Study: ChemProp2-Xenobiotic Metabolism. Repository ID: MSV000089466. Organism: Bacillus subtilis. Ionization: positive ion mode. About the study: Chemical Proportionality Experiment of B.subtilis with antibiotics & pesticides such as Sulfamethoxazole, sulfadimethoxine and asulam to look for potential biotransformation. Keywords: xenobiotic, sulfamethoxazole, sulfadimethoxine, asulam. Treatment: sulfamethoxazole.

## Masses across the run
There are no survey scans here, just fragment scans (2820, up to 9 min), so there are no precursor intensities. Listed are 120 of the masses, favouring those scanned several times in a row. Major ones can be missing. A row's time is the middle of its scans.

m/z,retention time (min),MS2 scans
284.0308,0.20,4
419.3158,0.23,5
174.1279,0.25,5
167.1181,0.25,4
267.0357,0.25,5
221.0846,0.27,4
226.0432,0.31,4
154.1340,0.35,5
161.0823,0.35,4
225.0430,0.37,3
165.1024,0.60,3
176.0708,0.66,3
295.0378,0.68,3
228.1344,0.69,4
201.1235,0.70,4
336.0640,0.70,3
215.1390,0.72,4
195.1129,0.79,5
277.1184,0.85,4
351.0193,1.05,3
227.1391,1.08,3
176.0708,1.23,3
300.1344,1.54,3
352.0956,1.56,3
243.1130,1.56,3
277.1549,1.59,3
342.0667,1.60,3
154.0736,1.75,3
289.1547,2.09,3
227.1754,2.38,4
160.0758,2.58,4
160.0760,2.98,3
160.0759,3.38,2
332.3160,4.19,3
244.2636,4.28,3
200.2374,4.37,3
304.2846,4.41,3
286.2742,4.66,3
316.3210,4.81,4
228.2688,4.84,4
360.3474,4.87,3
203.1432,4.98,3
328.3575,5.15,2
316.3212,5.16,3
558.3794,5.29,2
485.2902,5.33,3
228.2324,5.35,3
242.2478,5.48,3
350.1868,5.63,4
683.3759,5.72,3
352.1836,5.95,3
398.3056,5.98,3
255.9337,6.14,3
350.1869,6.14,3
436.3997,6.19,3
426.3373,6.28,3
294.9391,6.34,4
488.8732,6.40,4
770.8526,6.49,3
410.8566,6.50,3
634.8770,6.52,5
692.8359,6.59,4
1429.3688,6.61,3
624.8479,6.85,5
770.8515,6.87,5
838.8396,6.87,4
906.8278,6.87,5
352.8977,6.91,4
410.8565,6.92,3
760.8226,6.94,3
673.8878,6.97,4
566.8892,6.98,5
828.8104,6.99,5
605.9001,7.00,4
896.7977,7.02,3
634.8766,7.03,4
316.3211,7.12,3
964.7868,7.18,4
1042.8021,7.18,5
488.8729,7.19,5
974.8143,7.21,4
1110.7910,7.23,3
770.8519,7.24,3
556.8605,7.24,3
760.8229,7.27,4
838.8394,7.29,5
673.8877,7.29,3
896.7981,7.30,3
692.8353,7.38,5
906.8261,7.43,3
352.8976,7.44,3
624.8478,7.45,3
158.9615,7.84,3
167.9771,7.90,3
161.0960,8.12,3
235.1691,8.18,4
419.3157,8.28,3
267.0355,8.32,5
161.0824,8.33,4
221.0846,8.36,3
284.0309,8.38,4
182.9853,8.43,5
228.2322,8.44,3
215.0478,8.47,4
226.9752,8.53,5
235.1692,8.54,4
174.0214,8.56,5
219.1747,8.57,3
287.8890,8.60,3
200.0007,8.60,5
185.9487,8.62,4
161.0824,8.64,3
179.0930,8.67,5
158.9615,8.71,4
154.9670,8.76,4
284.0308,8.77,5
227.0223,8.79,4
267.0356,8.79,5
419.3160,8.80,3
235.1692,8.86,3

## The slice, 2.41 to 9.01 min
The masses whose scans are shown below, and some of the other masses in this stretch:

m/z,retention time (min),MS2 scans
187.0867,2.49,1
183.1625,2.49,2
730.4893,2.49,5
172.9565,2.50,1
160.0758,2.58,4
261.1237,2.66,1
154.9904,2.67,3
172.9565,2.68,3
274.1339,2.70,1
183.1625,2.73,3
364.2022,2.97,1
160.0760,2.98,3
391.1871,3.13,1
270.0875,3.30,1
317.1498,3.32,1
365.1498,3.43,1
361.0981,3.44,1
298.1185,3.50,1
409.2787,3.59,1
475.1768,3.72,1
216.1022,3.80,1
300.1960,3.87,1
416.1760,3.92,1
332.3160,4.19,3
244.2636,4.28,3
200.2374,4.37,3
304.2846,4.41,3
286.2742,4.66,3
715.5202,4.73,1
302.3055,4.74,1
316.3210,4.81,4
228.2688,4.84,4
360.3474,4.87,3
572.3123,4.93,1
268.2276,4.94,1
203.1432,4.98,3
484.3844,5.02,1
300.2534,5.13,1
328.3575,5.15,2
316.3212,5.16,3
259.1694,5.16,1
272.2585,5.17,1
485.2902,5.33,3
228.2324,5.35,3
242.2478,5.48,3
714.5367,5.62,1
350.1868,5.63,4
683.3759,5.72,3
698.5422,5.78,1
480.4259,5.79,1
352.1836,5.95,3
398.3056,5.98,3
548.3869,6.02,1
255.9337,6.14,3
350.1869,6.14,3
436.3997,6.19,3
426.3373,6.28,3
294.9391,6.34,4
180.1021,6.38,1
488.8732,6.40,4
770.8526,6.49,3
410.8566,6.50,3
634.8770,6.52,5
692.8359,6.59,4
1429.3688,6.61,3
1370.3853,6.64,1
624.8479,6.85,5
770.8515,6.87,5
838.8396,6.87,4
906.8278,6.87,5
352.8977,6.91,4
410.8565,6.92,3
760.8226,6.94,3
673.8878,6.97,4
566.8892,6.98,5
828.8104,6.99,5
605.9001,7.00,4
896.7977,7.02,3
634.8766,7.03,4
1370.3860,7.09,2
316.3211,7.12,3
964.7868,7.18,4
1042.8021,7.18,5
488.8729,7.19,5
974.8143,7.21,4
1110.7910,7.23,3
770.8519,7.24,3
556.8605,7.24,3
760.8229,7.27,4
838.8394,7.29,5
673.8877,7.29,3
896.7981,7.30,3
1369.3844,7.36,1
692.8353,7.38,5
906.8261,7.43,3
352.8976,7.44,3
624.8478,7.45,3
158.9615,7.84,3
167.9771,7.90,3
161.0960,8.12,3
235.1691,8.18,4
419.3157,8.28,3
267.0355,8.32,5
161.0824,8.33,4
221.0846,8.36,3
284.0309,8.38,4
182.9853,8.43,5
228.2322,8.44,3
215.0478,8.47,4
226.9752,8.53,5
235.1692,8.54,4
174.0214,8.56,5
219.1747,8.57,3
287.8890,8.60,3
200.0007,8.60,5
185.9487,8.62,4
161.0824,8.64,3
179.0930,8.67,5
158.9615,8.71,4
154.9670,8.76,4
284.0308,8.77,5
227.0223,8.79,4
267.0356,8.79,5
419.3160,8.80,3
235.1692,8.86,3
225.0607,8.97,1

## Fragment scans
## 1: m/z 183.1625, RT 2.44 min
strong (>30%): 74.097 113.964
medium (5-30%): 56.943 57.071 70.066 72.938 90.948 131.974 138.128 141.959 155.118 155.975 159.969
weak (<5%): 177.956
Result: By mass alone: 138.128 C9H16N+.

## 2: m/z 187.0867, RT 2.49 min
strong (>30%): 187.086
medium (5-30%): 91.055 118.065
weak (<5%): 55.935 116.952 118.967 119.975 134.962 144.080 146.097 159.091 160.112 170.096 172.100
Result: Ion formula probably C11H11N2O+.
Candidates for C11H10N2O [M+H]+, with the chance of each: 4-benzylidene-2-methyl-1H-imidazol-5-one, CC1=NC(=Cc2ccccc2)C(=O)N1 19%; not listed 81%
Peaks: 91.055 C7H7+; 118.065 C8H8N+; 144.080 C10H10N+; 187.086 precursor

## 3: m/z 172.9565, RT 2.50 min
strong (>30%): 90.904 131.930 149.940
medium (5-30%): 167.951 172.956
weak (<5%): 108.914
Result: Likely inorganic or metal-containing ion.

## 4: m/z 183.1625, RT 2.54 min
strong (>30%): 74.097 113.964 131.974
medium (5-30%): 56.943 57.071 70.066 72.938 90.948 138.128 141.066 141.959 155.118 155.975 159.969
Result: By mass alone: 138.128 C9H16N+.

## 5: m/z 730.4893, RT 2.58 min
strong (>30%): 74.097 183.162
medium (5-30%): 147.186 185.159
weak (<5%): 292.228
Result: Candidate ion formulas, none certain: C42H68NO9+, score 0.50. Top candidate: [M+H]+ of C42H67NO9. If C42H68NO9+: assigned product ions: 292.228 C18H30NO2+, 74.097 C4H12N+.

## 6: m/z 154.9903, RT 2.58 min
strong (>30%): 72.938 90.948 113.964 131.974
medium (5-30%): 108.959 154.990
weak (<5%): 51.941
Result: Likely inorganic or metal-containing ion.

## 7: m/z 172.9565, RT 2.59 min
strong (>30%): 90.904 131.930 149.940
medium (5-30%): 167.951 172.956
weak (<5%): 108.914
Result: Likely inorganic or metal-containing ion.

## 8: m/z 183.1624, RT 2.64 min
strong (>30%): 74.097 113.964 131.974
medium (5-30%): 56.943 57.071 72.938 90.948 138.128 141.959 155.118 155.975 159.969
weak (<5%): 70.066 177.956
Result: By mass alone: 138.128 C9H16N+.

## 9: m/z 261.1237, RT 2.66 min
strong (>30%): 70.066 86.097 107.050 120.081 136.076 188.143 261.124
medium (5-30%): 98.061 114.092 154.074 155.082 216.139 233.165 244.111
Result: Likely cyclo(tyrosyl-prolyl), O=C1NC(Cc2ccc(O)cc2)C(=O)N2CCCC12 or a close isomer (C14H16N2O3, [M+H]+). Likely class: Carboxylic acids and derivatives.
Peaks: 70.066 C4H8N+; 86.097 C5H12N+; 98.061 C5H8NO+; 107.050 C7H7O+; 114.092 C6H12NO+; 120.081 C8H10N+; 136.076 C8H10NO+; 155.082 C7H11N2O2+; 261.124 precursor

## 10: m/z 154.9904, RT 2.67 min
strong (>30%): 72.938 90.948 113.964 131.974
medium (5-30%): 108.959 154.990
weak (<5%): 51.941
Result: Likely inorganic or metal-containing ion.

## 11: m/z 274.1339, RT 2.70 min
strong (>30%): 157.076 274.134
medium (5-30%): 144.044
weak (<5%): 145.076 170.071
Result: Ion formula probably C18H16N3+.
Peaks: 157.076 C10H9N2+; 274.134 precursor

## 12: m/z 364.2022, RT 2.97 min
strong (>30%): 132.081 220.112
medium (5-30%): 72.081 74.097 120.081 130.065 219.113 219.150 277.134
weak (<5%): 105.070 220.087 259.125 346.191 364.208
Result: C22H26N3O2+; most likely C22H25N3O2 as [M+H]+. No structure assigned.
Peaks: 72.081 C4H10N+; 74.097 C4H12N+; 120.081 C8H10N+; 130.065 C9H8N+; 132.081 C9H10N+; 219.113 C12H15N2O2+; 219.150 C13H19N2O+; 220.112 C16H14N+; 277.134 C18H17N2O+

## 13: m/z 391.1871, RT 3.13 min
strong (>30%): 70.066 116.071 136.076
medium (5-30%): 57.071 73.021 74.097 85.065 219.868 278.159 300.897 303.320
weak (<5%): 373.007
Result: C20H27N2O6+; most likely C20H26N2O6 as [M+H]+. No structure assigned.
Candidates for C20H26N2O6 [M+H]+, with the chance of each: CC(C)CC(=O)C(=O)NC(Cc1ccc(O)cc1)C(=O)N1CCCC1C(=O)O (in silico) 14%; CCC(C)C(=O)C(=O)NC(Cc1ccc(O)cc1)C(=O)N1CCCC1C(=O)O (in silico) 7%; not listed 79%
Peaks: 57.071 C4H9+; 70.066 C4H8N+; 74.097 C4H12N+; 85.065 C5H9O+; 116.071 C5H10NO2+; 136.076 C8H10NO+

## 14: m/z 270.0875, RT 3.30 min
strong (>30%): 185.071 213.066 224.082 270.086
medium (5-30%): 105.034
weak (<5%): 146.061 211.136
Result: C14H12N3O3+; most likely C14H11N3O3 as [M+H]+. No structure assigned. Likely class: Carboxylic acids and derivatives.
Candidates for C14H11N3O3 [M+H]+, with the chance of each: O=C(O)CNC(=O)c1nccc2c1[nH]c1ccccc12 (in silico) 13%; O=C(O)CNC(=O)c1cc2c(cn1)[nH]c1ccccc12 (in silico) 7%; not listed 80%
Peaks: 105.034 C7H5O+; 146.061 C9H8NO+; 185.071 C11H9N2O+; 213.066 C12H9N2O2+; 224.082 C13H10N3O+; 270.086 precursor

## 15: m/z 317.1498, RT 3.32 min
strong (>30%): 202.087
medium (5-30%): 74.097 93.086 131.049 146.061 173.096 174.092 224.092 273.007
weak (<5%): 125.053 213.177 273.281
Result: C17H21N2O4+; most likely C17H20N2O4 as [M+H]+. No structure assigned.
Peaks: 74.097 C4H12N+; 131.049 C9H7O+; 146.061 C9H8NO+; 173.096 C12H13O+; 174.092 C11H12NO+; 202.087 C12H12NO2+; 224.092 C11H14NO4+

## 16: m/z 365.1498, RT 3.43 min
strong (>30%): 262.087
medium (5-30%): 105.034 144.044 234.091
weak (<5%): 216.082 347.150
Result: Ion C21H21N2O4+; neutral C21H20N2O4, RDBE 13; structure open.
Peaks: 105.034 C7H5O+; 144.044 C9H6NO+; 234.091 C16H12NO+; 262.087 C17H12NO2+

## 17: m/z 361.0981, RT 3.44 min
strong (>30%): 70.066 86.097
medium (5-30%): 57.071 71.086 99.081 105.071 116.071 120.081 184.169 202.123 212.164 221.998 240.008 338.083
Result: By mass alone: 120.081 C8H10N+, 116.071 C5H10NO2+, 99.081 C6H11O+, 86.097 C5H12N+, 71.086 C5H11+.

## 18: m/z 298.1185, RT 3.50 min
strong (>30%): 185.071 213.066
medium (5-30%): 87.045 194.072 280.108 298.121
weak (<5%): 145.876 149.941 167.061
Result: C16H16N3O3+; most likely C16H15N3O3 as [M+H]+. No structure assigned.
Candidates for C16H15N3O3 [M+H]+, with the chance of each: O=C(O)CCCNC(=O)c1cc2c(cn1)[nH]c1ccccc12 (in silico) 17%; not listed 83%
Peaks: 87.045 C4H7O2+; 185.071 C11H9N2O+; 194.072 C12H8N3+; 213.066 C12H9N2O2+; 280.108 C16H14N3O2+; 298.121 precursor

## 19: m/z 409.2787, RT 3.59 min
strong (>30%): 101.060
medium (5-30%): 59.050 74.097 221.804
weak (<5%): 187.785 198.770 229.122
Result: Ion formula probably C20H41O8+.
Peaks: 59.050 C3H7O+; 101.060 C5H9O2+

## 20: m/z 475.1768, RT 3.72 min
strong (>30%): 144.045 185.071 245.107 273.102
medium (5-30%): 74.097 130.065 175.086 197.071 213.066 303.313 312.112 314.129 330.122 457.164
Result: Formula only (level 4): C19H20F2N10O3, [M+H]+.
Peaks: 74.097 C4H12N+; 130.065 C9H8N+; 144.045 C9H6NO+; 175.086 C10H11N2O+; 312.112 C13H11FN9+

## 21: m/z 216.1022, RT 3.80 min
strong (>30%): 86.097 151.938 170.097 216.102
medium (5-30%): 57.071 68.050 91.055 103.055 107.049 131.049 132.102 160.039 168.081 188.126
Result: [M+H]+ of C13H13NO2; best candidate, uncertain: 3-phenyl-2-pyrrolylpropanoic acid, O=C(O)C(Cc1ccccc1)n1cccc1.
Candidates for C13H13NO2 [M+H]+, with the chance of each: 3-phenyl-2-pyrrolylpropanoic acid, O=C(O)C(Cc1ccccc1)n1cccc1 66%; [2-phenyl-2-(1H-pyrrol-3-yl)ethyl] formate, O=COCC(c1ccccc1)c1cc[nH]c1 3%; not listed 31%
Peaks: 57.071 C4H9+; 68.050 C4H6N+; 91.055 C7H7+; 103.055 C8H7+; 107.049 C7H7O+; 131.049 C9H7O+; 160.039 C9H6NO2+; 168.081 C12H10N+; 170.097 C12H12N+; 216.102 precursor

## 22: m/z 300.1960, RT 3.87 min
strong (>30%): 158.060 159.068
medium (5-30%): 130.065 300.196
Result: The ion is C19H26NO2+.
Peaks: 130.065 C9H8N+; 158.060 C10H8NO+; 159.068 C10H9NO+•; 300.196 precursor

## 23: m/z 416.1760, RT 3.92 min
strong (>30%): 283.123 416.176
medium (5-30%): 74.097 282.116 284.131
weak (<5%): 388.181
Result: Level 4: C28H21N3O | [M+H]+.
Peaks: 283.123 C20H15N2+; 284.131 C20H16N2+•; 416.176 precursor

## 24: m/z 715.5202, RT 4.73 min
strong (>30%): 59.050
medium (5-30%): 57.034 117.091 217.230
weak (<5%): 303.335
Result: Likely PPG (12), CC(O)COC(C)COC(C)COC(C)COC(C)COC(C)COC(C)COC(C)COC(C)COC(C)COC(C)COC(C)CO (C36H74O13, [M+H]+).
Candidates for C36H74O13 [M+H]+, with the chance of each: PPG (12), CC(O)COC(C)COC(C)COC(C)COC(C)COC(C)COC(C)COC(C)COC(C)COC(C)COC(C)COC(C)CO 86%; not listed 14%
Peaks: 57.034 C3H5O+; 59.050 C3H7O+; 117.091 C6H13O2+

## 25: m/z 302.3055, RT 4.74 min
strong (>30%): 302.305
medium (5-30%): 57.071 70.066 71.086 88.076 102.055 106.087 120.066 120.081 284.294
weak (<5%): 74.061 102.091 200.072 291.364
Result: The ion is C18H40NO2+. Likely class: Fatty Acyls.
Peaks: 57.071 C4H9+; 71.086 C5H11+; 284.294 C18H38NO+; 302.305 precursor

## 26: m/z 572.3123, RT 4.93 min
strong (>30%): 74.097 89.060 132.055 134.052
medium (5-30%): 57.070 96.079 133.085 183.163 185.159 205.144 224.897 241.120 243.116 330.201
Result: By mass alone: 89.060 C4H9O2+, 57.070 C4H9+.

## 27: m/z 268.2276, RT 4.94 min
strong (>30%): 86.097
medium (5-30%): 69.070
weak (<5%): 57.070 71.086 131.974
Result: Ion formula probably C16H30NO2+.
Peaks: 69.070 C5H9+; 71.086 C5H11+; 86.097 C5H12N+

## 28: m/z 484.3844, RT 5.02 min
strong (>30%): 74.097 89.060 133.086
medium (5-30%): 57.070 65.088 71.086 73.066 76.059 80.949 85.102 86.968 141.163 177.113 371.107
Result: The ion is C24H54NO8+.
Peaks: 57.070 C4H9+; 71.086 C5H11+; 73.066 C4H9O+; 85.102 C6H13+; 89.060 C4H9O2+; 133.086 C6H13O3+; 177.113 C8H17O4+

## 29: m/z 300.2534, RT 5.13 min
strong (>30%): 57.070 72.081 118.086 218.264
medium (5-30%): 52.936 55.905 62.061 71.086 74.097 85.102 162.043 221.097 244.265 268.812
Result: C17H34NO3+; most likely C17H33NO3 as [M+H]+. No structure assigned.
Candidates for C17H33NO3 [M+H]+, with the chance of each: Val-C12:0, CCCCCCCCCCCC(=O)NC(C(=O)O)C(C)C 13%; 2-(dodecanoylamino)pentanoic acid, CCCCCCCCCCCC(=O)NC(CCC)C(=O)O 5%; not listed 82%
Peaks: 57.070 C4H9+; 62.061 C2H8NO+; 71.086 C5H11+; 72.081 C4H10N+; 74.097 C4H12N+; 85.102 C6H13+; 118.086 C5H12NO2+

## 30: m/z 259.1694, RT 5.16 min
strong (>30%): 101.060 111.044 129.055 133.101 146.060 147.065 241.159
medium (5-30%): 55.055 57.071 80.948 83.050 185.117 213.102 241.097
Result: The ion is C17H23O2+.
Candidates for C17H22O2 [M+H]+, with the chance of each: Cicutoxin, CCCC(O)C=CC=CC=CC#CC#CCCCO 7%; not listed 93%
Peaks: 55.055 C4H7+; 57.071 C4H9+; 83.050 C5H7O+; 101.060 C5H9O2+; 111.044 C6H7O2+; 133.101 C10H13+; 241.159 C17H21O+

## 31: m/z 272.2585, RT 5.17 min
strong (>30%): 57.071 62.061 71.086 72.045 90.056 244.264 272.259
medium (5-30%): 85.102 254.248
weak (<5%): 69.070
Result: NAE 14:0, C16H33NO2, [M+H]+; N-acylethanolamine by its class-specific fragments.
Peaks: 57.071 C4H9+; 62.061 C2H8NO+; 69.070 C5H9+; 71.086 C5H11+; 72.045 C3H6NO+; 85.102 C6H13+; 90.056 C3H8NO2+; 244.264 C15H34NO+; 254.248 C16H32NO+; 272.259 precursor

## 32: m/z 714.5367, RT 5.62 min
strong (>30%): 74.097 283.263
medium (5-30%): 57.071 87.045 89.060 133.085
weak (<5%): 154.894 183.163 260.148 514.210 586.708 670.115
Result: The ion is C36H76NO12+.
Peaks: 57.071 C4H9+; 87.045 C4H7O2+; 89.060 C4H9O2+; 133.085 C6H13O3+; 283.263 C18H35O2+

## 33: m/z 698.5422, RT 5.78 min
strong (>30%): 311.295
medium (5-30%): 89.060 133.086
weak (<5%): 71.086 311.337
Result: C36H76NO11+; most likely C36H72O11 as [M+NH4]+. No structure assigned. Likely class: Fatty Acyls.
Candidates for C36H72O11 [M+NH4]+, with the chance of each: CCCCCCCCCCCCCCCCCC(=O)OCCOCCOCCOCCOCCOCCOCCOCCOCCO 49%; not listed 51%
Peaks: 89.060 C4H9O2+; 133.086 C6H13O3+; 311.295 C20H39O2+

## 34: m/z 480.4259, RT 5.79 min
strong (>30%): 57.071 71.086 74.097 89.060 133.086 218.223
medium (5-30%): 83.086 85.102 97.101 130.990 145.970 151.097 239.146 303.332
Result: The ion is C26H58NO6+.
Peaks: 57.071 C4H9+; 71.086 C5H11+; 83.086 C6H11+; 85.102 C6H13+; 97.101 C7H13+; 151.097 C6H15O4+

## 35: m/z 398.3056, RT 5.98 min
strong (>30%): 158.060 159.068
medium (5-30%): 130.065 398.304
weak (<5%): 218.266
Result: Ion formula probably C26H40NO2+.
Candidates for C26H39NO2 [M+H]+, with the chance of each: CCCCCCCCCCCCCCCC(=O)OCc1ccc2cccnc2c1 (in silico) 5%; quinolin-4-ylmethyl hexadecanoate, CCCCCCCCCCCCCCCC(=O)OCc1ccnc2ccccc12 5%; not listed 90%
Peaks: 130.065 C9H8N+; 158.060 C10H8NO+; 159.068 C10H9NO+•; 398.304 precursor

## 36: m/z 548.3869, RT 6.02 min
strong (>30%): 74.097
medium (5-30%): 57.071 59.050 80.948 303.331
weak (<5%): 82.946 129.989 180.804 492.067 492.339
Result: Candidate ion formulas, none certain: C32H55NO4P+, score 0.10. By mass alone: 74.097 C4H12N+.

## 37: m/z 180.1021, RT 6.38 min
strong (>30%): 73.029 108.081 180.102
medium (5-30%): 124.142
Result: C10H14NO2+; most likely C10H13NO2 as [M+H]+. No structure assigned.
Peaks: 73.029 C3H5O2+; 108.081 C7H10N+; 180.102 precursor

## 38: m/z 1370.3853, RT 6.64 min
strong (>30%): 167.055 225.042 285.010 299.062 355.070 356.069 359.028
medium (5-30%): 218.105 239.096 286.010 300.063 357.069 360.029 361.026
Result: Likely siloxane background ion.

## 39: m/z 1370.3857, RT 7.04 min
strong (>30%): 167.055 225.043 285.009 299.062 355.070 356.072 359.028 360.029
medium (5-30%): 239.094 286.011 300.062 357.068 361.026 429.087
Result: Likely siloxane background ion.

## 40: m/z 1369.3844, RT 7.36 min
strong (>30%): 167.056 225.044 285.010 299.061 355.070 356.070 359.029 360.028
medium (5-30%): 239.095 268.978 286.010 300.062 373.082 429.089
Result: Likely siloxane background ion.

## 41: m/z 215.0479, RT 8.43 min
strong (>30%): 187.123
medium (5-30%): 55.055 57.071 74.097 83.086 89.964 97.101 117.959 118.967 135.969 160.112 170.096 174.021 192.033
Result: By mass alone: 83.086 C6H11+.

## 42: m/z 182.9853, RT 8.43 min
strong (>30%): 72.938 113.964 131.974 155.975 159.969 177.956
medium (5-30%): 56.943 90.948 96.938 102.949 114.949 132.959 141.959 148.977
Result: Likely inorganic or metal-containing ion.

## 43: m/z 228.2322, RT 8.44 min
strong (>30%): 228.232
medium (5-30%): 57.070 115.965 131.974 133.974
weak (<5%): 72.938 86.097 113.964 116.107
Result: The ion is C14H30NO+. A better scan would help confirm this.

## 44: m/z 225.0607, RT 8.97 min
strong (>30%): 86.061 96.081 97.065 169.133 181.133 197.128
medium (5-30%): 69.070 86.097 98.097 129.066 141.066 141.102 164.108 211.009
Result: By mass alone: 129.066 C5H9N2O2+, 86.061 C4H8NO+.

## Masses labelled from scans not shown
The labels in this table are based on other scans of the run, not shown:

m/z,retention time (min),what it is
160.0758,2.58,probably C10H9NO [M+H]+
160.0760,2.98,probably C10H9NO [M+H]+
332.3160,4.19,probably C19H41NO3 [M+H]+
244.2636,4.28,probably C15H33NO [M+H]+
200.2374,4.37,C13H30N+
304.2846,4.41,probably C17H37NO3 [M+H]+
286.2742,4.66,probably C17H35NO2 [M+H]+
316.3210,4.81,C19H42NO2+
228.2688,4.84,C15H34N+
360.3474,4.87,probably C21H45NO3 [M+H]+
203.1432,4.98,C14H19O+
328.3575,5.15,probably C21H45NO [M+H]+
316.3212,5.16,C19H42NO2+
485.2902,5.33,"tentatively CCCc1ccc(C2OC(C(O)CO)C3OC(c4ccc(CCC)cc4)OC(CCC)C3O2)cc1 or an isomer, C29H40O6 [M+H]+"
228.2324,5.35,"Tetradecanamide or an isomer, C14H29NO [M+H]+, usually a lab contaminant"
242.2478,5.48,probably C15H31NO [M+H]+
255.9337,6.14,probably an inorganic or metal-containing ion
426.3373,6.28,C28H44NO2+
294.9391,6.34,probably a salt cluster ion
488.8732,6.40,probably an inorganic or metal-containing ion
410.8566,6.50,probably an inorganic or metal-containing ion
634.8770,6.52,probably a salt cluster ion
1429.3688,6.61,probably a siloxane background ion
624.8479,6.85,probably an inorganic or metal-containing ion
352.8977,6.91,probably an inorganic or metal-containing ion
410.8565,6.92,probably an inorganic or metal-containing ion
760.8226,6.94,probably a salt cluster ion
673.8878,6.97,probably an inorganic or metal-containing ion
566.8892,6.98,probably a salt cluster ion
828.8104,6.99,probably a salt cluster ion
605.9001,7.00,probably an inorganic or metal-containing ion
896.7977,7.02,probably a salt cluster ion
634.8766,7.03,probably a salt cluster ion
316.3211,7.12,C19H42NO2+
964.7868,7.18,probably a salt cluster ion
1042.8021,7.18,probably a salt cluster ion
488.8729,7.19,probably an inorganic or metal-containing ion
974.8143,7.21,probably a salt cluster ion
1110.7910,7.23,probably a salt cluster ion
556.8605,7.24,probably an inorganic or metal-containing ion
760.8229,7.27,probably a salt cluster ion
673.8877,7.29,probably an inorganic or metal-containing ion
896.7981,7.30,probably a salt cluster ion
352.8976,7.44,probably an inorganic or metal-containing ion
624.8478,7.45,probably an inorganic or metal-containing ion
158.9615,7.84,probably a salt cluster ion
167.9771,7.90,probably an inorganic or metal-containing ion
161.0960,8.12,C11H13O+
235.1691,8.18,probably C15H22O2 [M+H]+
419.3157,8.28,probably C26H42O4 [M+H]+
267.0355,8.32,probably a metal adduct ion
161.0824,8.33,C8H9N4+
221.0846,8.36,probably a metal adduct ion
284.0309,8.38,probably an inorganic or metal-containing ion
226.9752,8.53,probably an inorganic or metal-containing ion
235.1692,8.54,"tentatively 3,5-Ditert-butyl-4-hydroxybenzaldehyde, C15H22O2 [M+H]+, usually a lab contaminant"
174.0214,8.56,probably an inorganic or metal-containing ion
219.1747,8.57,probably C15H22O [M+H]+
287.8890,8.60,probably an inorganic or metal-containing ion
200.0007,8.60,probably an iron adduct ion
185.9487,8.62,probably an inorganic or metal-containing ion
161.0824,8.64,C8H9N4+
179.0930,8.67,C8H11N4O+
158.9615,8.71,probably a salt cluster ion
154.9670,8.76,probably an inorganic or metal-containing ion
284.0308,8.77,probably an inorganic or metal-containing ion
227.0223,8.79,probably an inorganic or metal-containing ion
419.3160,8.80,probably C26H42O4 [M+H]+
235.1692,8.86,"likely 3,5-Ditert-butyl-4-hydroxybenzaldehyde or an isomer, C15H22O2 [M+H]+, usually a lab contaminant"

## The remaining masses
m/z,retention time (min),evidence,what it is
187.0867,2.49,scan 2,tentatively C11H11N2O+
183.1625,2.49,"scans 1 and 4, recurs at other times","unlabelled (perhaps background, or a peak's tail)"
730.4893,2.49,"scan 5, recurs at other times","unlabelled (perhaps background, or a peak's tail)"
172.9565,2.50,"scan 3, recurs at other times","probably an inorganic or metal-containing ion (perhaps background, or a peak's tail)"
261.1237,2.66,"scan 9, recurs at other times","likely cyclo(tyrosyl-prolyl) or an isomer, C14H16N2O3 [M+H]+ (perhaps background, or a peak's tail)"
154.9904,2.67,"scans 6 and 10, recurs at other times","probably an inorganic or metal-containing ion (perhaps background, or a peak's tail)"
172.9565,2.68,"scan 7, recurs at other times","probably an inorganic or metal-containing ion (perhaps background, or a peak's tail)"
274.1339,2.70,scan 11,tentatively C18H16N3+
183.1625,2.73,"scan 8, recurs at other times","unlabelled (perhaps background, or a peak's tail)"
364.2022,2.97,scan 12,probably C22H25N3O2 [M+H]+
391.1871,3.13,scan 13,probably C20H26N2O6 [M+H]+
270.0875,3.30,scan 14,probably C14H11N3O3 [M+H]+
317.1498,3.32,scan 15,probably C17H20N2O4 [M+H]+
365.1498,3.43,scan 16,C21H21N2O4+
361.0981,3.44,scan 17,unlabelled
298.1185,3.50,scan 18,probably C16H15N3O3 [M+H]+
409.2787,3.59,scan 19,tentatively C20H41O8+
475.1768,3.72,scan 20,probably C19H20F2N10O3 [M+H]+
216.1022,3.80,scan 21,"tentatively 3-phenyl-2-pyrrolylpropanoic acid, C13H13NO2 [M+H]+"
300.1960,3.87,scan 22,C19H26NO2+
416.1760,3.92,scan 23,probably C28H21N3O [M+H]+
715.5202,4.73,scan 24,"likely PPG (12), C36H74O13 [M+H]+, usually a lab contaminant"
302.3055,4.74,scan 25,C18H40NO2+
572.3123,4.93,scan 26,unlabelled
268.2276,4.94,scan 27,tentatively C16H30NO2+
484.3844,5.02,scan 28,C24H54NO8+
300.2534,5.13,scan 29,probably C17H33NO3 [M+H]+
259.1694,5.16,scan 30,C17H23O2+
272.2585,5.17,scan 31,"NAE 14:0, C16H33NO2 [M+H]+"
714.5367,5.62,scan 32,C36H76NO12+
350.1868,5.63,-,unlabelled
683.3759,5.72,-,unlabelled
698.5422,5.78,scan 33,probably C36H72O11 [M+NH4]+
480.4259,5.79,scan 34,C26H58NO6+
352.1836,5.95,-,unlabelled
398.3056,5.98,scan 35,tentatively C26H40NO2+
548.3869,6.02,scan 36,unlabelled
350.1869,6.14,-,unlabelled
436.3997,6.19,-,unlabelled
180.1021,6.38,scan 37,probably C10H13NO2 [M+H]+
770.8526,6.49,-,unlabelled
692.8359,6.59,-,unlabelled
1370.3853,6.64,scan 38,probably a siloxane background ion
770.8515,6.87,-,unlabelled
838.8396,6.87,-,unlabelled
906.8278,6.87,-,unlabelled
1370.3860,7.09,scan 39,probably a siloxane background ion
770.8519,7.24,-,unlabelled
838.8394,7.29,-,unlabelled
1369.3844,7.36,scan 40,probably a siloxane background ion
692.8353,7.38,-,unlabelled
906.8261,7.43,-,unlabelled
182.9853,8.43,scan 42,probably an inorganic or metal-containing ion
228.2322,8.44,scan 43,probably C14H30NO+
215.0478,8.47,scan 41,unlabelled
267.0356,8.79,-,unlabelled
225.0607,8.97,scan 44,unlabelled